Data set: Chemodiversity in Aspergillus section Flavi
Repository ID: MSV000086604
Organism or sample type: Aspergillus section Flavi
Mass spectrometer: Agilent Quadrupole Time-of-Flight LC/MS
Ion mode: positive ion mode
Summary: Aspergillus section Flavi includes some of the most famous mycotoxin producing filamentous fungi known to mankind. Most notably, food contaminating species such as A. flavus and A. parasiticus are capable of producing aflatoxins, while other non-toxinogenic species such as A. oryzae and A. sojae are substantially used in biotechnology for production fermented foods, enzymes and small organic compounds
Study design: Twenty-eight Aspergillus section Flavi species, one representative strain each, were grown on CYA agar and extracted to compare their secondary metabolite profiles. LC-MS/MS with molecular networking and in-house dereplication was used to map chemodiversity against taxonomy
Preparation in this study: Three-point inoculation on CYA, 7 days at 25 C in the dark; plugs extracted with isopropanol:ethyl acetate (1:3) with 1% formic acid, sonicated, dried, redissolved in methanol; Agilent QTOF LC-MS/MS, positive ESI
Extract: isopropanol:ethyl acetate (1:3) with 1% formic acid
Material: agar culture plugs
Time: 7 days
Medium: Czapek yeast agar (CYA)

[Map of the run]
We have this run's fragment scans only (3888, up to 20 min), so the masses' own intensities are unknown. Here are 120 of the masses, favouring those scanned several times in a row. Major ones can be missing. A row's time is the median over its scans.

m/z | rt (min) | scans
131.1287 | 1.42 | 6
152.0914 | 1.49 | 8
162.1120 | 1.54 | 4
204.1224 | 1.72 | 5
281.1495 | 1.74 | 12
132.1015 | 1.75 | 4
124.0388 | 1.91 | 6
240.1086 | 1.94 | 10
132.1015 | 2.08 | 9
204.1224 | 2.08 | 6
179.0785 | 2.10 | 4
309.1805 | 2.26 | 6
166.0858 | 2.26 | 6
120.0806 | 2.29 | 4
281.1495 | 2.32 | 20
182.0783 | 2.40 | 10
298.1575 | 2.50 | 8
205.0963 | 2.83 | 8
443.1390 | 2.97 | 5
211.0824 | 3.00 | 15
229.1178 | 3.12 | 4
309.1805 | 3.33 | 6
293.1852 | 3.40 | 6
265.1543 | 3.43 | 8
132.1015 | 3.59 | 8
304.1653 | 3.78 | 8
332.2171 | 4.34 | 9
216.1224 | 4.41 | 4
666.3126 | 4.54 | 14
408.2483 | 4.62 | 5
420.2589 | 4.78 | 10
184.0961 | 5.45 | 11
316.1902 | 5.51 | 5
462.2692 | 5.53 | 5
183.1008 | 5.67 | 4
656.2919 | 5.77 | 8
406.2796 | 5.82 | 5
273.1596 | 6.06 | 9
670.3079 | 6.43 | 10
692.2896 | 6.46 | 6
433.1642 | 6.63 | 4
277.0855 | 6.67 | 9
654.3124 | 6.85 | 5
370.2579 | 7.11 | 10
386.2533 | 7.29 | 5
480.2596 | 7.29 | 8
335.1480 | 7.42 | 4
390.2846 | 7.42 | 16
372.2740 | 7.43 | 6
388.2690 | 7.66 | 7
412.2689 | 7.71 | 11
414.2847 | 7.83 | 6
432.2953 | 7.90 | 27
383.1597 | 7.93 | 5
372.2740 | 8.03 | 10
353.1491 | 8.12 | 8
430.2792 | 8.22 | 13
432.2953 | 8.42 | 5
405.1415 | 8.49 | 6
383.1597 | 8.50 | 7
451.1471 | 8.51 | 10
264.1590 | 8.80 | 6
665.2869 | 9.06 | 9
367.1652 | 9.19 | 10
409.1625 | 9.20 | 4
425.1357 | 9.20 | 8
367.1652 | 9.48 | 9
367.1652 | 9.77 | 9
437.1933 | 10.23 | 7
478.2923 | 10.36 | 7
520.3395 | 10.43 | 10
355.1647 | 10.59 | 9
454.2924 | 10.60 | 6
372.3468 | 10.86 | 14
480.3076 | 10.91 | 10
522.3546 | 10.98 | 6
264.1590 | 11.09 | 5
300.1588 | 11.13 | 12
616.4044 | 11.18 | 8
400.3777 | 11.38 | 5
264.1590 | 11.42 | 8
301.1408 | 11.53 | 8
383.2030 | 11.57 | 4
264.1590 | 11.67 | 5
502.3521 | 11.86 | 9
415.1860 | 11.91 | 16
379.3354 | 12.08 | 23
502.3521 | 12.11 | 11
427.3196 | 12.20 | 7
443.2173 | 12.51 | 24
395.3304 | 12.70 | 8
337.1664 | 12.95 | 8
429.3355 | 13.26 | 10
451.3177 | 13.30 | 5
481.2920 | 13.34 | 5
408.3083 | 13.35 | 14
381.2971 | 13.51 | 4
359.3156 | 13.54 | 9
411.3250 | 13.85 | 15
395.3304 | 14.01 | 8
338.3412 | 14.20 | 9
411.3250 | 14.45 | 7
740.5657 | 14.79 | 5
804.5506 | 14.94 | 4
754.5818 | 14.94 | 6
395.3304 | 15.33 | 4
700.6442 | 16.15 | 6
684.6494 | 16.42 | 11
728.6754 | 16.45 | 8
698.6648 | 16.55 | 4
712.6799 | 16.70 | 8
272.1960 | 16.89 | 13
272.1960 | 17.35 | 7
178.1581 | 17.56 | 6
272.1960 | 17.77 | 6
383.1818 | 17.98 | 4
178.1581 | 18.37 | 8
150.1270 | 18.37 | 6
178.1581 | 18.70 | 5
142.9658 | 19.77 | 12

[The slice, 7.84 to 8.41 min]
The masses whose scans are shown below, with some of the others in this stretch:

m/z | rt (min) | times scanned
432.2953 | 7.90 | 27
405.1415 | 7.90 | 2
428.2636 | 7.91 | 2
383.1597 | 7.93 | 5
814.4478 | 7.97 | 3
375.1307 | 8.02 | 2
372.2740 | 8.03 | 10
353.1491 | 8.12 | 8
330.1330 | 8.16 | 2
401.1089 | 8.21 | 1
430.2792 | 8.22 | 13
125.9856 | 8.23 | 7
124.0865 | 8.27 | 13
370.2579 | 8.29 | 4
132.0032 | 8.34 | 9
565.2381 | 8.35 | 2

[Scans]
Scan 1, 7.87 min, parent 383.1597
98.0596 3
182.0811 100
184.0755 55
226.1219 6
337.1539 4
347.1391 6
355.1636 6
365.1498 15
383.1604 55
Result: Level 4: C21H22N2O5 | [M+H]+.
Peaks: 182.0811 C9H12NO3+ | 184.0755 C12H10NO+ | 226.1219 C15H16NO+ | 337.1539 C20H21N2O3+ (loss of CH2O2) | 347.1391 C21H19N2O3+ (loss of 2 H2O) | 355.1636 C20H23N2O4+ (loss of CO) | 365.1498 C21H21N2O4+ (loss of H2O) | 383.1604 precursor

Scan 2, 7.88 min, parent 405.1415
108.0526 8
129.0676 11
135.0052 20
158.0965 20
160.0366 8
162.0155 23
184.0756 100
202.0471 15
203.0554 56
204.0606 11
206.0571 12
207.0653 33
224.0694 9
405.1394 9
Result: Elutes with scan 1, and together they fit one molecule, C21H22N2O5, as [M+H]+ there and [M+Na]+ here. Going by this scan only: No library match. Candidate ion formulas, none certain: C21H22N2NaO5+ 0.34. By mass alone: 158.0965 C11H12N+.

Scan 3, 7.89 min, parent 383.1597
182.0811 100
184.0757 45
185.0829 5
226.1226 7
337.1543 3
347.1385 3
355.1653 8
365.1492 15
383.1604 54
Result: Ion C21H23N2O5+; neutral C21H22N2O5, RDBE 12; structure open.
Peaks: 182.0811 C9H12NO3+ | 184.0757 C12H10NO+ | 226.1226 C15H16NO+ | 355.1653 C20H23N2O4+ (loss of CO) | 365.1492 C21H21N2O4+ (loss of H2O) | 383.1604 precursor

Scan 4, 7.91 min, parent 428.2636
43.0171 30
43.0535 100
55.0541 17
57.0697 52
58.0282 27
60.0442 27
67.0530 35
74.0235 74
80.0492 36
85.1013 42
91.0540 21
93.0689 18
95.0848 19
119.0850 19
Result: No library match. Candidate ion formulas, none certain: C22H38NO7+ 0.67. Under C22H38NO7+: fragments: 119.0850 C9H11+, 95.0848 C7H11+, 93.0689 C7H9+, 91.0540 C7H7+, 85.1013 C6H13+, 57.0697 C4H9+, 55.0541 C4H7+, 43.0535 C3H7+, 43.0171 C2H3O+.

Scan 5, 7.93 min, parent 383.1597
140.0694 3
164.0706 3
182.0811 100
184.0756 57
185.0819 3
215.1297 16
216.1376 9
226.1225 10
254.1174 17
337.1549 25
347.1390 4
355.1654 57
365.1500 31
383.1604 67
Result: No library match. No confident formula. Losses from the precursor: H2O to 365.1500, CO to 355.1654, CH2O2 to 337.1549, C5H7NO3 to 254.1174.

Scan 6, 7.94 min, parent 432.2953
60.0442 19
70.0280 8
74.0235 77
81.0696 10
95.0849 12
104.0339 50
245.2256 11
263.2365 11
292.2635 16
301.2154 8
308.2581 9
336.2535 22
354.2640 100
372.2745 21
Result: Ion C22H42NO7+, likely [M+H]+ of C22H41NO7; structure open.
Peaks: 60.0442 C2H6NO+ | 70.0280 C3H4NO+ | 74.0235 C2H4NO2+ | 81.0696 C6H9+ | 95.0849 C7H11+ | 104.0339 C3H6NO3+ | 263.2365 C18H31O+ | 292.2635 C19H34NO+ | 301.2154 C20H29O2+ | 308.2581 C19H34NO2+ | 336.2535 C20H34NO3+ | 354.2640 C20H36NO4+ (loss of C2H6O3) | 372.2745 C20H38NO5+ (loss of C2H4O2)
Candidates for C22H41NO7 [M+H]+, with the chance of each: Sphingofungin C, CCCCCCC(O)CCCCCCC=CC(OC(C)=O)C(O)C(O)C(N)C(=O)O (0.21) | 4-acetyloxy-2-amino-3,5,14-trihydroxyicos-6-enoic acid, CCCCCCC(O)CCCCCCC=CC(O)C(OC(C)=O)C(O)C(N)C(=O)O (0.04) | other (0.75)

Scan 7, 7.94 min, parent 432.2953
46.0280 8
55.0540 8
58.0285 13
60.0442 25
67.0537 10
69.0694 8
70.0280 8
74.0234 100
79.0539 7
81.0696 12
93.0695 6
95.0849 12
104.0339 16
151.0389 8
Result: Composition C22H42NO7+; not identified further.
Peaks: 46.0280 CH4NO+ | 55.0540 C4H7+ | 58.0285 C2H4NO+ | 60.0442 C2H6NO+ | 67.0537 C5H7+ | 69.0694 C5H9+ | 70.0280 C3H4NO+ | 74.0234 C2H4NO2+ | 79.0539 C6H7+ | 81.0696 C6H9+ | 93.0695 C7H9+ | 95.0849 C7H11+ | 104.0339 C3H6NO3+ | 151.0389 C8H7O3+

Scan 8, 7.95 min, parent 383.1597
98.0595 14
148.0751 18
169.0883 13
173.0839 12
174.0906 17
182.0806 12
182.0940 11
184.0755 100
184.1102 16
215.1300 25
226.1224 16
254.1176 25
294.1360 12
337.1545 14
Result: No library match. No confident formula. Losses from the precursor: CH2O2 to 337.1545, C5H7NO3 to 254.1176.

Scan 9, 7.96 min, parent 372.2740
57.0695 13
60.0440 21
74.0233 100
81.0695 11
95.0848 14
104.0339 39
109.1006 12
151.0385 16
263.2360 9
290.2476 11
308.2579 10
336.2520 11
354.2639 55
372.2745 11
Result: Composition C20H38NO5+; not identified further.
Peaks: 57.0695 C4H9+ | 60.0440 C2H6NO+ | 74.0233 C2H4NO2+ | 81.0695 C6H9+ | 95.0848 C7H11+ | 104.0339 C3H6NO3+ | 109.1006 C8H13+ | 151.0385 C8H7O3+ | 263.2360 C18H31O+ | 290.2476 C19H32NO+ | 308.2579 C19H34NO2+ (loss of CH2O2 + H2O) | 336.2520 C20H34NO3+ (loss of 2 H2O) | 354.2639 C20H36NO4+ (loss of H2O) | 372.2745 precursor

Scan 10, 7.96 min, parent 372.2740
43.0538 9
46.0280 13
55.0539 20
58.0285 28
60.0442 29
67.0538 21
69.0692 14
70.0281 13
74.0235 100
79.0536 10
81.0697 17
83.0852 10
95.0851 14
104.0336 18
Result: [M+H]+ of C20H37NO5; a weak lead is sphingofungin B2, CCCCCCCC=CCCCCC=CC(O)C(O)C(O)C(N)C(=O)O or something close to it.
Peaks: 43.0538 C3H7+ | 46.0280 CH4NO+ | 55.0539 C4H7+ | 58.0285 C2H4NO+ | 60.0442 C2H6NO+ | 67.0538 C5H7+ | 69.0692 C5H9+ | 70.0281 C3H4NO+ | 74.0235 C2H4NO2+ | 79.0536 C6H7+ | 81.0697 C6H9+ | 83.0852 C6H11+ | 95.0851 C7H11+ | 104.0336 C3H6NO3+
Candidates, with the chance of each: sphingofungin B2, CCCCCCCC=CCCCCC=CC(O)C(O)C(O)C(N)C(=O)O as [M+H]+ (0.22) | sphingofungin B, CCCCCCC(O)CCCCCCC=CC(O)C(O)C(O)C(N)C(=O)O as [M+H-H2O]+ (0.08) | other (0.70)

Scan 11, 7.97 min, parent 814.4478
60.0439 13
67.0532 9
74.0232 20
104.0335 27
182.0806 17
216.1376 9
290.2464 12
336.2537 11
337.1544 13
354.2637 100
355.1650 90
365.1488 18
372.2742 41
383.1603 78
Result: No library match. No confident formula. By mass alone: 104.0335 C3H6NO3+, 74.0232 C2H4NO2+, 60.0439 C2H6NO+.

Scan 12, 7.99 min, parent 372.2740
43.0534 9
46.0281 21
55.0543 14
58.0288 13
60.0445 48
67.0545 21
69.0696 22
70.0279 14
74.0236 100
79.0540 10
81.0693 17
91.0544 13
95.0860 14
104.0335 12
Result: [M+H]+ of C20H37NO5; a weak lead is sphingofungin B2, CCCCCCCC=CCCCCC=CC(O)C(O)C(O)C(N)C(=O)O or something close to it.
Peaks: 43.0534 C3H7+ | 46.0281 CH4NO+ | 55.0543 C4H7+ | 58.0288 C2H4NO+ | 60.0445 C2H6NO+ | 67.0545 C5H7+ | 69.0696 C5H9+ | 70.0279 C3H4NO+ | 74.0236 C2H4NO2+ | 79.0540 C6H7+ | 81.0693 C6H9+ | 91.0544 C7H7+ | 95.0860 C7H11+ | 104.0335 C3H6NO3+
Candidates, with the chance of each: sphingofungin B2, CCCCCCCC=CCCCCC=CC(O)C(O)C(O)C(N)C(=O)O as [M+H]+ (0.22) | sphingofungin B, CCCCCCC(O)CCCCCCC=CC(O)C(O)C(O)C(N)C(=O)O as [M+H-H2O]+ (0.08) | other (0.70)

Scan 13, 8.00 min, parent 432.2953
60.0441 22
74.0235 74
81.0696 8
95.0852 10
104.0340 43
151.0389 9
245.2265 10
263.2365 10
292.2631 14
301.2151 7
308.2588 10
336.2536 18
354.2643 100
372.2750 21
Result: Ion C22H42NO7+, likely [M+H]+ of C22H41NO7; structure open.
Peaks: 60.0441 C2H6NO+ | 74.0235 C2H4NO2+ | 81.0696 C6H9+ | 95.0852 C7H11+ | 104.0340 C3H6NO3+ | 151.0389 C8H7O3+ | 263.2365 C18H31O+ | 292.2631 C19H34NO+ | 301.2151 C20H29O2+ | 308.2588 C19H34NO2+ | 336.2536 C20H34NO3+ | 354.2643 C20H36NO4+ (loss of C2H6O3) | 372.2750 C20H38NO5+ (loss of C2H4O2)
Candidates for C22H41NO7 [M+H]+, with the chance of each: Sphingofungin C, CCCCCCC(O)CCCCCCC=CC(OC(C)=O)C(O)C(O)C(N)C(=O)O (0.21) | 4-acetyloxy-2-amino-3,5,14-trihydroxyicos-6-enoic acid, CCCCCCC(O)CCCCCCC=CC(O)C(OC(C)=O)C(O)C(N)C(=O)O (0.04) | other (0.75)

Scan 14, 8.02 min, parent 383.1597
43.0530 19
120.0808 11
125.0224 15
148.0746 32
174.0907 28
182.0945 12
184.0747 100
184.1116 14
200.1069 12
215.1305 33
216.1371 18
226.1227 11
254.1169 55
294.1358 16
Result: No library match. No confident formula. Losses from the precursor: C5H7NO3 to 254.1169. By mass alone: 120.0808 C8H10N+.

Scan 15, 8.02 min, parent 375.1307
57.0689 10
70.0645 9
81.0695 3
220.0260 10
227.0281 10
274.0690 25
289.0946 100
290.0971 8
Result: Ion C20H20N2NaO4+, likely [M+Na]+ of C20H20N2O4; structure open. This ion alone may not settle the call.
Peaks: 57.0689 C4H9+ | 70.0645 C4H8N+ | 289.0946 C16H14N2NaO2+ (loss of C4H6O2)

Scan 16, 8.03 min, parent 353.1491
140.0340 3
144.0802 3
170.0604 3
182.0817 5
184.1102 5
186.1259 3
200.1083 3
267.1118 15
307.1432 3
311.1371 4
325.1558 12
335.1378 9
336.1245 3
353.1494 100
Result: Composition C20H21N2O4+; not identified further. This scan alone may not settle the call.

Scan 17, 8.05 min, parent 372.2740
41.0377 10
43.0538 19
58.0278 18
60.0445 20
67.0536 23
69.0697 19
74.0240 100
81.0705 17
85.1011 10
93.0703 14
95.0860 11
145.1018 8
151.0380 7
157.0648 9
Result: Ion C20H38NO5+, likely [M+H]+ of C20H37NO5; structure open.
Peaks: 41.0377 C3H5+ | 43.0538 C3H7+ | 58.0278 C2H4NO+ | 60.0445 C2H6NO+ | 67.0536 C5H7+ | 69.0697 C5H9+ | 74.0240 C2H4NO2+ | 81.0705 C6H9+ | 85.1011 C6H13+ | 93.0703 C7H9+ | 95.0860 C7H11+ | 151.0380 C8H7O3+ | 157.0648 C11H9O+
Candidates, with the chance of each: sphingofungin B2, CCCCCCCC=CCCCCC=CC(O)C(O)C(O)C(N)C(=O)O as [M+H]+ (0.21) | sphingofungin B, CCCCCCC(O)CCCCCCC=CC(O)C(O)C(O)C(N)C(=O)O as [M+H-H2O]+ (0.08) | other (0.71)

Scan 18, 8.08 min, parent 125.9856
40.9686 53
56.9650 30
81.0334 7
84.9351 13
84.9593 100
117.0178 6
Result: Likely inorganic or metal-containing ion.

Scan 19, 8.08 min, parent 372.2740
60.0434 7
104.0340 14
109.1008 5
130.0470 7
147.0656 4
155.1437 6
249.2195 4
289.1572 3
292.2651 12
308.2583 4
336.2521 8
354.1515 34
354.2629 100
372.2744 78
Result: Ion C20H38NO5+, likely [M+H]+ of C20H37NO5; structure open.
Peaks: 60.0434 C2H6NO+ | 104.0340 C3H6NO3+ | 109.1008 C8H13+ | 147.0656 C6H11O4+ | 308.2583 C19H34NO2+ (loss of CH2O2 + H2O) | 336.2521 C20H34NO3+ (loss of 2 H2O) | 354.2629 C20H36NO4+ (loss of H2O) | 372.2744 precursor

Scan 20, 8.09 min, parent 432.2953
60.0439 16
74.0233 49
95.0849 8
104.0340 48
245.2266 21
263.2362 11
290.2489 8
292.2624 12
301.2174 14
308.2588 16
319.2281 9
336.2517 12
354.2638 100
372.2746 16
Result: Ion C22H42NO7+, likely [M+H]+ of C22H41NO7; structure open.
Peaks: 60.0439 C2H6NO+ | 74.0233 C2H4NO2+ | 95.0849 C7H11+ | 104.0340 C3H6NO3+ | 263.2362 C18H31O+ | 292.2624 C19H34NO+ | 308.2588 C19H34NO2+ | 336.2517 C20H34NO3+ | 354.2638 C20H36NO4+ (loss of C2H6O3) | 372.2746 C20H38NO5+ (loss of C2H4O2)
Candidates for C22H41NO7 [M+H]+, with the chance of each: Sphingofungin C, CCCCCCC(O)CCCCCCC=CC(OC(C)=O)C(O)C(O)C(N)C(=O)O (0.21) | 4-acetyloxy-2-amino-3,5,14-trihydroxyicos-6-enoic acid, CCCCCCC(O)CCCCCCC=CC(O)C(OC(C)=O)C(O)C(N)C(=O)O (0.04) | other (0.75)

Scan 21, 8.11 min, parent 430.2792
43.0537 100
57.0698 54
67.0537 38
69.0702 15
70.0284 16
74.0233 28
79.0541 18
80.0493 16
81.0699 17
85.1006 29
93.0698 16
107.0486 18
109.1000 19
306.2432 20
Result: Ion C22H40NO7+, likely [M+H]+ of C22H39NO7; structure open.
Peaks: 43.0537 C3H7+ | 57.0698 C4H9+ | 67.0537 C5H7+ | 69.0702 C5H9+ | 70.0284 C3H4NO+ | 74.0233 C2H4NO2+ | 79.0541 C6H7+ | 80.0493 C5H6N+ | 81.0699 C6H9+ | 85.1006 C6H13+ | 93.0698 C7H9+ | 107.0486 C7H7O+ | 109.1000 C8H13+ | 306.2432 C19H32NO2+

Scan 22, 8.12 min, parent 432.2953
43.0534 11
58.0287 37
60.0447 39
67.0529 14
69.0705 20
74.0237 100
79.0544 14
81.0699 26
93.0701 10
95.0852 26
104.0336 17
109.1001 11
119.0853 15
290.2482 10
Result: Ion C22H42NO7+, likely [M+H]+ of C22H41NO7; structure open.
Peaks: 43.0534 C3H7+ | 58.0287 C2H4NO+ | 60.0447 C2H6NO+ | 69.0705 C5H9+ | 74.0237 C2H4NO2+ | 79.0544 C6H7+ | 81.0699 C6H9+ | 93.0701 C7H9+ | 95.0852 C7H11+ | 104.0336 C3H6NO3+ | 109.1001 C8H13+ | 119.0853 C9H11+ | 290.2482 C19H32NO+
Candidates for C22H41NO7 [M+H]+, with the chance of each: Sphingofungin C, CCCCCCC(O)CCCCCCC=CC(OC(C)=O)C(O)C(O)C(N)C(=O)O (0.19) | 4-acetyloxy-2-amino-3,5,14-trihydroxyicos-6-enoic acid, CCCCCCC(O)CCCCCCC=CC(O)C(OC(C)=O)C(O)C(N)C(=O)O (0.06) | other (0.75)

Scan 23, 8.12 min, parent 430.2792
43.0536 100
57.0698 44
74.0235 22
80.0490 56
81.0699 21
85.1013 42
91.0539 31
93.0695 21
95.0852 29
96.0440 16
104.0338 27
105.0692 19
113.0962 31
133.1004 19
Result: Ion C22H40NO7+, likely [M+H]+ of C22H39NO7; structure open.
Peaks: 43.0536 C3H7+ | 57.0698 C4H9+ | 74.0235 C2H4NO2+ | 80.0490 C5H6N+ | 81.0699 C6H9+ | 85.1013 C6H13+ | 91.0539 C7H7+ | 93.0695 C7H9+ | 95.0852 C7H11+ | 96.0440 C5H6NO+ | 104.0338 C3H6NO3+ | 105.0692 C8H9+ | 113.0962 C7H13O+ | 133.1004 C10H13+

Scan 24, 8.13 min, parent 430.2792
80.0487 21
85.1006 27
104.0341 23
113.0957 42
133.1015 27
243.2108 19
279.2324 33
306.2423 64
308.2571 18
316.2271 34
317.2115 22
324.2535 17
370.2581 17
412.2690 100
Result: Ion C22H40NO7+, likely [M+H]+ of C22H39NO7; structure open.
Peaks: 80.0487 C5H6N+ | 85.1006 C6H13+ | 104.0341 C3H6NO3+ | 113.0957 C7H13O+ | 133.1015 C10H13+ | 279.2324 C18H31O2+ | 306.2423 C19H32NO2+ | 308.2571 C19H34NO2+ | 316.2271 C20H30NO2+ | 317.2115 C20H29O3+ | 324.2535 C19H34NO3+ | 370.2581 C20H36NO5+ (loss of C2H4O2) | 412.2690 C22H38NO6+ (loss of H2O)
Candidates for C22H39NO7 [M+H]+, with the chance of each: CCCCCCC(=O)CCCCCCC=CC(OC(C)=O)C(O)C(O)C(N)C(=O)O (in silico) (0.09) | CCCCCCC(=O)CCCCCCC=CC(O)C(OC(C)=O)C(O)C(N)C(=O)O (in silico) (0.03) | other (0.88)

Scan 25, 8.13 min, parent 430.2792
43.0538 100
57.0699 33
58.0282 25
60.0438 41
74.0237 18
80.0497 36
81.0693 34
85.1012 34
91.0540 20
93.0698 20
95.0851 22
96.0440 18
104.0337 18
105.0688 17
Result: Ion C22H40NO7+, likely [M+H]+ of C22H39NO7; structure open.
Peaks: 43.0538 C3H7+ | 57.0699 C4H9+ | 58.0282 C2H4NO+ | 60.0438 C2H6NO+ | 74.0237 C2H4NO2+ | 80.0497 C5H6N+ | 81.0693 C6H9+ | 85.1012 C6H13+ | 91.0540 C7H7+ | 93.0698 C7H9+ | 95.0851 C7H11+ | 96.0440 C5H6NO+ | 104.0337 C3H6NO3+ | 105.0688 C8H9+

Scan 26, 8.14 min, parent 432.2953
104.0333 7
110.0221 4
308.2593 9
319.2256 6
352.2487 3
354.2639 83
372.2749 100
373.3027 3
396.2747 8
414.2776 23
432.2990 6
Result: Ion C22H42NO7+, likely [M+H]+ of C22H41NO7; structure open. This scan alone may not settle the call.
Peaks: 104.0333 C3H6NO3+ | 319.2256 C20H31O3+ | 354.2639 C20H36NO4+ (loss of C2H6O3) | 372.2749 C20H38NO5+ (loss of C2H4O2) | 396.2747 C22H38NO5+ (loss of 2 H2O) | 432.2990 precursor
Candidates for C22H41NO7 [M+H]+, with the chance of each: Sphingofungin C, CCCCCCC(O)CCCCCCC=CC(OC(C)=O)C(O)C(O)C(N)C(=O)O (0.17) | 4-acetyloxy-2-amino-3,5,14-trihydroxyicos-6-enoic acid, CCCCCCC(O)CCCCCCC=CC(O)C(OC(C)=O)C(O)C(N)C(=O)O (0.05) | other (0.78)

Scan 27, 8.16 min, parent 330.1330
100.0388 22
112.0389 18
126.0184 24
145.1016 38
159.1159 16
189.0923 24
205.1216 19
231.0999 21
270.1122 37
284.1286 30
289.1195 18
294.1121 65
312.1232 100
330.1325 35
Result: Composition C18H20NO5+; not identified further.
Peaks: 100.0388 C4H6NO2+ | 112.0389 C5H6NO2+ | 126.0184 C5H4NO3+ | 145.1016 C11H13+ | 159.1159 C12H15+ | 205.1216 C13H17O2+ | 231.0999 C14H15O3+ (loss of C4H5NO2) | 270.1122 C16H16NO3+ (loss of C2H4O2) | 284.1286 C17H18NO3+ (loss of CH2O2) | 294.1121 C18H16NO3+ (loss of 2 H2O) | 312.1232 C18H18NO4+ (loss of H2O) | 330.1325 precursor

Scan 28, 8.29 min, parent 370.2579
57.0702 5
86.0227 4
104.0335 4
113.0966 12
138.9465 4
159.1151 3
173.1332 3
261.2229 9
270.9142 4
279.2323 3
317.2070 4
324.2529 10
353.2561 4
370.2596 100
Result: Composition C20H36NO5+; not identified further. May be an in-source fragment.
Peaks: 57.0702 C4H9+ | 86.0227 C3H4NO2+ | 104.0335 C3H6NO3+ | 113.0966 C7H13O+ | 279.2323 C18H31O2+ (loss of C2H5NO3) | 324.2529 C19H34NO3+ (loss of CH2O2) | 353.2561 C20H35NO4+• | 370.2596 precursor

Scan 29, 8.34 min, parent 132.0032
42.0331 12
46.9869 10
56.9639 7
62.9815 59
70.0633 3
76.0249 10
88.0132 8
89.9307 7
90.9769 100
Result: Likely inorganic or metal-containing ion.

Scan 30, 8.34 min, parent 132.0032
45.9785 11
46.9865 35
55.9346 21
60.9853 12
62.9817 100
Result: Likely inorganic or metal-containing ion.

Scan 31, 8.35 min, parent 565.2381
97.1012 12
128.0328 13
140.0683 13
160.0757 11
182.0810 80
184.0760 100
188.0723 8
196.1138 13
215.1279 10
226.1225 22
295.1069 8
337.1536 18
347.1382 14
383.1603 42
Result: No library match. No confident formula. By mass alone: 97.1012 C7H13+.

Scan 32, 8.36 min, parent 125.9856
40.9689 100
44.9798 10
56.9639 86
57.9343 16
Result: Likely inorganic or metal-containing ion.

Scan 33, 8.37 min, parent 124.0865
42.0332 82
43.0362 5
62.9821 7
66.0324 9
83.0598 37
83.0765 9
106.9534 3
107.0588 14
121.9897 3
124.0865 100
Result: Composition C6H10N3+; not identified further. Class: Organonitrogen compounds. This scan alone may not settle the call.
Peaks: 42.0332 C2H4N+ (loss of C4H6N2) | 83.0598 C4H7N2+ (loss of C2H3N) | 124.0865 precursor

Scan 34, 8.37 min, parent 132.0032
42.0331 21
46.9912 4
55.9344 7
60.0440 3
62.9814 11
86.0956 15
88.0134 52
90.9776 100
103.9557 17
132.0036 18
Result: Likely inorganic or metal-containing ion. This scan alone may not settle the call.

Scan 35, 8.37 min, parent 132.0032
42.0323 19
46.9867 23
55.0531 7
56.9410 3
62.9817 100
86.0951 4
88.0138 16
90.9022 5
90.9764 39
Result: Likely inorganic or metal-containing ion.

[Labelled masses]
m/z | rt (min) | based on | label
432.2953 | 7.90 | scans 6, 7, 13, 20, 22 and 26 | probably C22H41NO7 [M+H]+
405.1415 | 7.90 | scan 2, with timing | probably [M+Na]+ of the molecule that gives 383.1597 (C21H22N2O5)
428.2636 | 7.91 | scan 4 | unlabelled
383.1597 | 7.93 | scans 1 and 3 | probably C21H22N2O5 [M+H]+
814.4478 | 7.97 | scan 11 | unlabelled
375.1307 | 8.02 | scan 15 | probably C20H20N2O4 [M+Na]+
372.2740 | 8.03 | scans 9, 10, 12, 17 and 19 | tentatively sphingofungin B2 or an isomer, C20H37NO5 [M+H]+
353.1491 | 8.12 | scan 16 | probably C20H21N2O4+
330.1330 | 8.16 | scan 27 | C18H20NO5+
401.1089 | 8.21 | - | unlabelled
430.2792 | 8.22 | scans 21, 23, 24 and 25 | probably C22H39NO7 [M+H]+
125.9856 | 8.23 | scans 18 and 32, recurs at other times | probably an inorganic or metal-containing ion (perhaps background, or a peak's tail)
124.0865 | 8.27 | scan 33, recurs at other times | probably C6H10N3+ (perhaps background, or a peak's tail)
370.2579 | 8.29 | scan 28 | C20H36NO5+
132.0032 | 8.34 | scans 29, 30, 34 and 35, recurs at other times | probably an inorganic or metal-containing ion (perhaps background, or a peak's tail)
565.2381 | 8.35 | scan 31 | unlabelled

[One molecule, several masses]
- At 7.93 min, 2 masses probably come from one molecule, C21H22N2O5: 383.1597 [M+H]+ and 405.1415 [M+Na]+.